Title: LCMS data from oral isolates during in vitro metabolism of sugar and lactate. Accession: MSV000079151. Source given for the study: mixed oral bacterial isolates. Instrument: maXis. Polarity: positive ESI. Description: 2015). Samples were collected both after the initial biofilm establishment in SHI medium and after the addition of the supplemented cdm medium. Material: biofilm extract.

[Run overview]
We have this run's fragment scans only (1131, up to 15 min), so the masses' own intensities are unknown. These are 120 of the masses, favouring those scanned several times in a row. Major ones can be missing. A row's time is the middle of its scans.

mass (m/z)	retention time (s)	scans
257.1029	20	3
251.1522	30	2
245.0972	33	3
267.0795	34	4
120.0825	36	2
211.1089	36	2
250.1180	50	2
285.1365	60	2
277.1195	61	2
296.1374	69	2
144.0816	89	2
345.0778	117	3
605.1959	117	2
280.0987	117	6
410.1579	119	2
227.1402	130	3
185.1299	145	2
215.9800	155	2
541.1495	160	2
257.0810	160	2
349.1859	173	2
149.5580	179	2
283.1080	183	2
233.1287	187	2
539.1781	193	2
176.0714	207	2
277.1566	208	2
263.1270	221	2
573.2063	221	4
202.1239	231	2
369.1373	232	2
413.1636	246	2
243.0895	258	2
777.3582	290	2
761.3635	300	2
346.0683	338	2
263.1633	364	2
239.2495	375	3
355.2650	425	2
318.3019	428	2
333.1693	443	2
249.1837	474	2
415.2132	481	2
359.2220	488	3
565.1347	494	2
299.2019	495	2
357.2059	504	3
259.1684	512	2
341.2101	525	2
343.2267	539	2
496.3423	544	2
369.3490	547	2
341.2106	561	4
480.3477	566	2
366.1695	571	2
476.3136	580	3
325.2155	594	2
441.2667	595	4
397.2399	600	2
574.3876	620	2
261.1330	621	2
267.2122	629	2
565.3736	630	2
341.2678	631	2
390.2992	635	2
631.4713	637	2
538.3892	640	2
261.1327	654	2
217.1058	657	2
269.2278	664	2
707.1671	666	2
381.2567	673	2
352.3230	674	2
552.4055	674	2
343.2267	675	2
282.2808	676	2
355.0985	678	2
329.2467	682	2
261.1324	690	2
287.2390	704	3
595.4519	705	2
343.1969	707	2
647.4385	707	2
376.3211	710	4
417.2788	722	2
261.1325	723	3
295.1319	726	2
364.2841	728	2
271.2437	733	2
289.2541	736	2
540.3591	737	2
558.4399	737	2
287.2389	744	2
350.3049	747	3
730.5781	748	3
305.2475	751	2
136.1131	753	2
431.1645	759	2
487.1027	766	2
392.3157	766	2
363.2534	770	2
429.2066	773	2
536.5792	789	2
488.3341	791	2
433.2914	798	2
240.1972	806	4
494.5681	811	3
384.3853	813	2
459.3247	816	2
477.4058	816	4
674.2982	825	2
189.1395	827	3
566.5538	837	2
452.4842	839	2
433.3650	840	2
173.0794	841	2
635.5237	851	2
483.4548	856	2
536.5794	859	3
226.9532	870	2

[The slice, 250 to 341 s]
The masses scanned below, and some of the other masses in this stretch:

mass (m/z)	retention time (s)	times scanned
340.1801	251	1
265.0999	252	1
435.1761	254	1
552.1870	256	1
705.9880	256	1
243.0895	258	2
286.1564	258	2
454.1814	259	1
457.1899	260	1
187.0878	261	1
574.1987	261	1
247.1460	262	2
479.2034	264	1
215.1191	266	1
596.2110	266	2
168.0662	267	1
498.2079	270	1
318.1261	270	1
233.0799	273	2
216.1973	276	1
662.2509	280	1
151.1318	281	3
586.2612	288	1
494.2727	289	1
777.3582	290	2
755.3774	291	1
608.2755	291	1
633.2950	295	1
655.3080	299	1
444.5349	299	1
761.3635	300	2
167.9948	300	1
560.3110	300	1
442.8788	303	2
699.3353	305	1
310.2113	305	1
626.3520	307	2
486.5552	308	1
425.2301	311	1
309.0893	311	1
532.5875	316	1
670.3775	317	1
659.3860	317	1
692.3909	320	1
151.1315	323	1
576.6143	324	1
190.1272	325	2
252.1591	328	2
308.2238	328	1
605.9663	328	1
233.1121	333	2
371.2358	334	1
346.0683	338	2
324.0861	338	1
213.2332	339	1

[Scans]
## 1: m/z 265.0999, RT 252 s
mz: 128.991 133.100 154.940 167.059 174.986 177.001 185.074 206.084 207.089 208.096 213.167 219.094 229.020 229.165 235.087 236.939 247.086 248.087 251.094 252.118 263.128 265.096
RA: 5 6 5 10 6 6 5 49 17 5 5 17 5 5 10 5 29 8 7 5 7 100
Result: Likely formula C16H12N2O2 ([M+H]+, ion C16H13N2O2+).
Candidates for C16H12N2O2 [M+H]+, with the chance of each:
Perlolyrine, OCc1ccc(-c2nccc3c2[nH]c2ccccc23)o1, p=49%
[2-(9H-pyrido[3,4-b]indol-1-yl)furan-3-yl]methanol, OCc1ccoc1-c1nccc2c1[nH]c1ccccc12, p=6%
OCc1ccc(-c2nccc3[nH]c4ccccc4c23)o1, p=6%
not listed, p=39%

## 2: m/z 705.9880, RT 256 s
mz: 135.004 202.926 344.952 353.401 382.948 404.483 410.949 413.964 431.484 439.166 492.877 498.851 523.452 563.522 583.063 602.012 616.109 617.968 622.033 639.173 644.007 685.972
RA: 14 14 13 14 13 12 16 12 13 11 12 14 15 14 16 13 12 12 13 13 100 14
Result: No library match. Formula: undetermined. Mass differences fit HF to 685.972.

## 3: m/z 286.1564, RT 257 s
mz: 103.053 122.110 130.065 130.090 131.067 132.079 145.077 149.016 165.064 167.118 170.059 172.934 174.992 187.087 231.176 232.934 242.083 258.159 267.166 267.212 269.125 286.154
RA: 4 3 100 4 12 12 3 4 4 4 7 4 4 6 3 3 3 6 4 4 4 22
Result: Likely formula C16H19N3O2 ([M+H]+, ion C16H20N3O2+).

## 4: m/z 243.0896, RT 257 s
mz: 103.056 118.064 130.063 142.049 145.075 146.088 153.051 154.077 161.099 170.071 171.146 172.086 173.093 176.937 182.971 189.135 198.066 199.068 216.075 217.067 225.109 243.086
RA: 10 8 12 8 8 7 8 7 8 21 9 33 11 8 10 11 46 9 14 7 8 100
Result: Tentatively lumichrome, Cc1cc2nc3[nH]c(=O)[nH]c(=O)c3nc2cc1C (C12H10N4O2, [M+H]+). Likely class: Pteridines and derivatives.
Candidates for C12H10N4O2 [M+H]+, with the chance of each:
lumichrome, Cc1cc2nc3[nH]c(=O)[nH]c(=O)c3nc2cc1C, p=61%
not listed, p=39%

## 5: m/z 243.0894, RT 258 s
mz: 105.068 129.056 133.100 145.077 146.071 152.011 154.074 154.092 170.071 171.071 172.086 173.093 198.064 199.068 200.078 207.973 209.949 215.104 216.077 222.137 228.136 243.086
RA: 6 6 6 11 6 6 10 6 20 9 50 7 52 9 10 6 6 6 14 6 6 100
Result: Tentatively lumichrome, Cc1cc2nc3[nH]c(=O)[nH]c(=O)c3nc2cc1C (C12H10N4O2, [M+H]+). Likely class: Pteridines and derivatives.
Candidates for C12H10N4O2 [M+H]+, with the chance of each:
lumichrome, Cc1cc2nc3[nH]c(=O)[nH]c(=O)c3nc2cc1C, p=61%
not listed, p=39%

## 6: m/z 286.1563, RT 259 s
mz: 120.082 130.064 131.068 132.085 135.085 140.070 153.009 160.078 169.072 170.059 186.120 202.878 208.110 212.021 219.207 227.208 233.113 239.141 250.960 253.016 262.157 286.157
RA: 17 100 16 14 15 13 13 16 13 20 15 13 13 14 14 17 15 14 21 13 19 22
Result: Best ion formula, uncertain: C16H20N3O2+. Some main peaks are unassigned, so the spectrum may be mixed.

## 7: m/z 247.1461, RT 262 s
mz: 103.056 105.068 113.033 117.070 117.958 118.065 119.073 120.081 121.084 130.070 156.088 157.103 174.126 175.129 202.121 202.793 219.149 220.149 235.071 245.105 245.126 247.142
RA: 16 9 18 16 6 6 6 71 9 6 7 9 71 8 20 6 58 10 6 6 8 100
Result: Best ion formula, uncertain: C14H19N2O2+.

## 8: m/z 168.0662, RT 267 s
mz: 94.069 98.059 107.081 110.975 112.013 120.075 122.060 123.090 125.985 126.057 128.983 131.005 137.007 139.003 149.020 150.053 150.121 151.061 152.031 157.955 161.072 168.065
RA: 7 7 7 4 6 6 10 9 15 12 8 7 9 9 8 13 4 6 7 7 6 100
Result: Likely formula C8H9NO3 ([M+H]+, ion C8H10NO3+).

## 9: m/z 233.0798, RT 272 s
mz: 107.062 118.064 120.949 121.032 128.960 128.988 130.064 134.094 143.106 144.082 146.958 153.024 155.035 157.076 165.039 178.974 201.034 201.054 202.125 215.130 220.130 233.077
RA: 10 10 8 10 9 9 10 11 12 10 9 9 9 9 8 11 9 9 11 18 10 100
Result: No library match. Formula: undetermined. Mass differences fit CH4O to 201.054.

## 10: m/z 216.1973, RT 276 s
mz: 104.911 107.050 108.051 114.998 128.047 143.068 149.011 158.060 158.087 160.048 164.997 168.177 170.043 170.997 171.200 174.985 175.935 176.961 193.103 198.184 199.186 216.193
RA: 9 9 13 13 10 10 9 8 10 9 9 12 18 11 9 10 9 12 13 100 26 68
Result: Best ion formula, uncertain: C12H26NO2+.

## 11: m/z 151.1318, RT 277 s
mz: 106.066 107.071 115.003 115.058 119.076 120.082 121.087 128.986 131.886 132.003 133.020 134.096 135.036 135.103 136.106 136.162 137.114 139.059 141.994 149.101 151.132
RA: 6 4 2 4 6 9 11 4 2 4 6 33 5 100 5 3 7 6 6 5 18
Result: Best ion formula, uncertain: C10H16N+. What was isolated is the M+1 isotope of that ion.

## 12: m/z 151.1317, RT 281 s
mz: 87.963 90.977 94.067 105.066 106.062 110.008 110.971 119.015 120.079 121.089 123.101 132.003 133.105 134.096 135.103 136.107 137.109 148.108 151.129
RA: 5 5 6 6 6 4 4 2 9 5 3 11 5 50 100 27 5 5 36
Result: Best ion formula, uncertain: C10H16N+. What was isolated is the M+1 isotope of that ion.

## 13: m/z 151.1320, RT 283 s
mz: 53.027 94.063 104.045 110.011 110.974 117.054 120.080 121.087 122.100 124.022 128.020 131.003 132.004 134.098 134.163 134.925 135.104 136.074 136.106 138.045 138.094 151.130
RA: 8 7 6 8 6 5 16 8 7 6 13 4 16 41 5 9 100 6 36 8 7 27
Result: Best ion formula, uncertain: C10H16N+. What was isolated is the M+1 isotope of that ion.

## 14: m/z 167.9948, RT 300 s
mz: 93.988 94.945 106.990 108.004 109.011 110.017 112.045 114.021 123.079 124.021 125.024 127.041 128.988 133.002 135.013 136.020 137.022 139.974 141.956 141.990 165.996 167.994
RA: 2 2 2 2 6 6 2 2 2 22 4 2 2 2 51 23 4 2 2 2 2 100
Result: [M+H]+ of C7H5NS2, probably 2-Mercaptobenzothiazole, Sc1nc2ccccc2s1. Likely class: Benzothiazoles.
Candidates for C7H5NS2 [M+H]+, with the chance of each:
2-Mercaptobenzothiazole, Sc1nc2ccccc2s1, p=89%
not listed, p=11%

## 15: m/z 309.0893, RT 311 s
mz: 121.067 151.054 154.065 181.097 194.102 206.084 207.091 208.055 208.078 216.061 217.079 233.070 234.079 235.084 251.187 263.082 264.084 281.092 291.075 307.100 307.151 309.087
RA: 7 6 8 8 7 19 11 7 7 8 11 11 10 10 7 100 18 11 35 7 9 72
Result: Best ion formula, uncertain: C17H13N2O4+.
Candidates for C17H12N2O4 [M+H]+, with the chance of each:
Flazin, O=C(O)c1cc2c([nH]c3ccccc32)c(-c2ccc(CO)o2)n1, p=49%
Chaetominedione, O=c1[nH]c(O)c2cc3ccccc3nc2c1-c1ccc(CO)o1, p=5%
not listed, p=46%

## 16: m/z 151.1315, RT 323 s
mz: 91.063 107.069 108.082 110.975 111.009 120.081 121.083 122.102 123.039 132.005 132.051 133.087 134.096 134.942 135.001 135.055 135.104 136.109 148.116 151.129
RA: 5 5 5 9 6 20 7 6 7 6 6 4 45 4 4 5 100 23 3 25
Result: Best ion formula, uncertain: C10H16N+. What was isolated is the M+1 isotope of that ion.

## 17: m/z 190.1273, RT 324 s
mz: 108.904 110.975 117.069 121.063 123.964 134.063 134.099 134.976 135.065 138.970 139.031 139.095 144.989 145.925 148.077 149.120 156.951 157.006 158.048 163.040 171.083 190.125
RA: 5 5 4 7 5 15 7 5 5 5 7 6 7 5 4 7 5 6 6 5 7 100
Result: Best ion formula, uncertain: C9H20NOS+. A better scan would help confirm this.

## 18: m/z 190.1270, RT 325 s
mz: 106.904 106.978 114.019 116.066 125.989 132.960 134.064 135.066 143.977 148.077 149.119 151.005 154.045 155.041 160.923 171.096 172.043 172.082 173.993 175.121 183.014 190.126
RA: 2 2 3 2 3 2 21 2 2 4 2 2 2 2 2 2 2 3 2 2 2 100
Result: Best ion formula, uncertain: C9H20NOS+.

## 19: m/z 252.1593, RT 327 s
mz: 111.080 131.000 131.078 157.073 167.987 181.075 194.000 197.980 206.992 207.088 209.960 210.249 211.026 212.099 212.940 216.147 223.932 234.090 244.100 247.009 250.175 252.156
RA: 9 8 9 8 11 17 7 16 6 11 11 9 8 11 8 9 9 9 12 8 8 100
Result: The ion is C12H23NNaO3+. This ion alone may not settle the call.

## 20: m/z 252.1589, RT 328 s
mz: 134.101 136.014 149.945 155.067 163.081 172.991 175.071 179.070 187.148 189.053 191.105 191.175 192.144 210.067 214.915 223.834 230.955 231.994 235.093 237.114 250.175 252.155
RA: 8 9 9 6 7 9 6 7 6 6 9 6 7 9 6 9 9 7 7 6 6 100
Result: The ion is C12H23NNaO3+. This ion alone may not settle the call.

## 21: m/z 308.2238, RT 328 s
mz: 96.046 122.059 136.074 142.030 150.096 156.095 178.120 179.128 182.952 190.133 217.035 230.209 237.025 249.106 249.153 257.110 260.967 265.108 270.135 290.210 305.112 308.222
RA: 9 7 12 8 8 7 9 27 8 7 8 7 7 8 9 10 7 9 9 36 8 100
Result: Best ion formula, uncertain: C18H30NO3+.

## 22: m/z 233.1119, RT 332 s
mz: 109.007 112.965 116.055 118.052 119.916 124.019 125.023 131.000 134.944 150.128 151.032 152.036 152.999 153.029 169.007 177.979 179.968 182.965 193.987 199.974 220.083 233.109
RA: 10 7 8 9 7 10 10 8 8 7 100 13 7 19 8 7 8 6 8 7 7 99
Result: Tentatively N-Cyclohexyl-1,3-benzothiazol-2-amine, c1ccc2sc(NC3CCCCC3)nc2c1 or a related isomer (C13H16N2S, [M+H]+). Likely class: Benzothiazoles.
Candidates for C13H16N2S [M+H]+, with the chance of each:
N-Cyclohexyl-1,3-benzothiazol-2-amine, c1ccc2sc(NC3CCCCC3)nc2c1, p=43%
not listed, p=57%

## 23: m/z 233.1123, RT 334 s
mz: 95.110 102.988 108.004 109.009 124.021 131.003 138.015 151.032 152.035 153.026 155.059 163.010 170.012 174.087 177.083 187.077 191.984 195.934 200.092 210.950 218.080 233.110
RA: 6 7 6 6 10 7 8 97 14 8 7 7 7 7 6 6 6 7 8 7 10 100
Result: Tentatively N-Cyclohexyl-1,3-benzothiazol-2-amine, c1ccc2sc(NC3CCCCC3)nc2c1 or a related isomer (C13H16N2S, [M+H]+). Likely class: Benzothiazoles.
Candidates for C13H16N2S [M+H]+, with the chance of each:
N-Cyclohexyl-1,3-benzothiazol-2-amine, c1ccc2sc(NC3CCCCC3)nc2c1, p=43%
not listed, p=57%

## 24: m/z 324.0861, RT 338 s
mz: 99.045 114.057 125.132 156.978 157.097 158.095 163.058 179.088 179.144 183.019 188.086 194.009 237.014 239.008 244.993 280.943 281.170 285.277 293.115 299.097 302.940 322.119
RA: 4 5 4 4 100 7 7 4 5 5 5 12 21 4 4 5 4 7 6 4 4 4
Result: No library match. Tentative formulas, best first: C10H18N3O7S+ 0.17.

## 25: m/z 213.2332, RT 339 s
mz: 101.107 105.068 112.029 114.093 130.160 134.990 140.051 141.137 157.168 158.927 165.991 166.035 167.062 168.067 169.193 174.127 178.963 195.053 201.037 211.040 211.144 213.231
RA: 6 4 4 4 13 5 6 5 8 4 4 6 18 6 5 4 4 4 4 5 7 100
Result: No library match. Formula: undetermined. Mass differences fit C4H8 to 157.168. Low-mass fragments fit 169.193 C12H25+, 141.137 C8H17N2+, 130.160 C8H20N+, 101.107 C5H13N2+.

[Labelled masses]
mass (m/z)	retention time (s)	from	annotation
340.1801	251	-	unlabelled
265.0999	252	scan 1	probably C16H12N2O2 [M+H]+
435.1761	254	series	likely a PEG-type polymer or detergent, one of a series with steps of C2H4O
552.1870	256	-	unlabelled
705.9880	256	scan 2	unlabelled
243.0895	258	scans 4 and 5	tentatively lumichrome, C12H10N4O2 [M+H]+
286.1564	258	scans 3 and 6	probably C16H19N3O2 [M+H]+
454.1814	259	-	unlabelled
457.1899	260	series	likely a PEG-type polymer or detergent, one of a series with steps of C2H4O
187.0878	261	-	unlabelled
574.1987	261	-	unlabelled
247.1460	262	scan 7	tentatively C14H19N2O2+
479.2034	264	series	likely a PEG-type polymer or detergent, one of a series with steps of C2H4O
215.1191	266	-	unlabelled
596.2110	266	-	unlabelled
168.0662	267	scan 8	probably C8H9NO3 [M+H]+
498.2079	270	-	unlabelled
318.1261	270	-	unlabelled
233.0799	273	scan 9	unlabelled
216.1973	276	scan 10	tentatively C12H26NO2+
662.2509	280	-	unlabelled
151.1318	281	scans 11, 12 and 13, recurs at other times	perhaps an isotope peak of C10H16N+ (perhaps background, or a peak's tail)
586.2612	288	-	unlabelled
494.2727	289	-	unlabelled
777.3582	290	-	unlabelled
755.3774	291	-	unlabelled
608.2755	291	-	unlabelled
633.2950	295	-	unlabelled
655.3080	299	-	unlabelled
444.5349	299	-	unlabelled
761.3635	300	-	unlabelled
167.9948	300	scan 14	likely 2-Mercaptobenzothiazole, C7H5NS2 [M+H]+, usually a lab contaminant
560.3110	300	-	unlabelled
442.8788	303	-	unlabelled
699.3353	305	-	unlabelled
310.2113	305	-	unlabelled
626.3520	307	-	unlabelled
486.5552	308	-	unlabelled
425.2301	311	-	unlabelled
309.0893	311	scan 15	tentatively C17H13N2O4+
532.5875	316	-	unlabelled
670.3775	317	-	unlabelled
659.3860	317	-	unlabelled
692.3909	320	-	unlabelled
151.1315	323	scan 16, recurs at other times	perhaps an isotope peak of C10H16N+ (perhaps background, or a peak's tail)
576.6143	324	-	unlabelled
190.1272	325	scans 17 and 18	tentatively C9H20NOS+
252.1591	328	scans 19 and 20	probably C12H23NNaO3+
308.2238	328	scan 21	tentatively C18H30NO3+
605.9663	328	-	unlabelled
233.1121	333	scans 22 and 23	tentatively N-Cyclohexyl-1,3-benzothiazol-2-amine or an isomer, C13H16N2S [M+H]+, usually a lab contaminant
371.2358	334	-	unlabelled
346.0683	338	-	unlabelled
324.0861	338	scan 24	unlabelled
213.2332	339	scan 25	unlabelled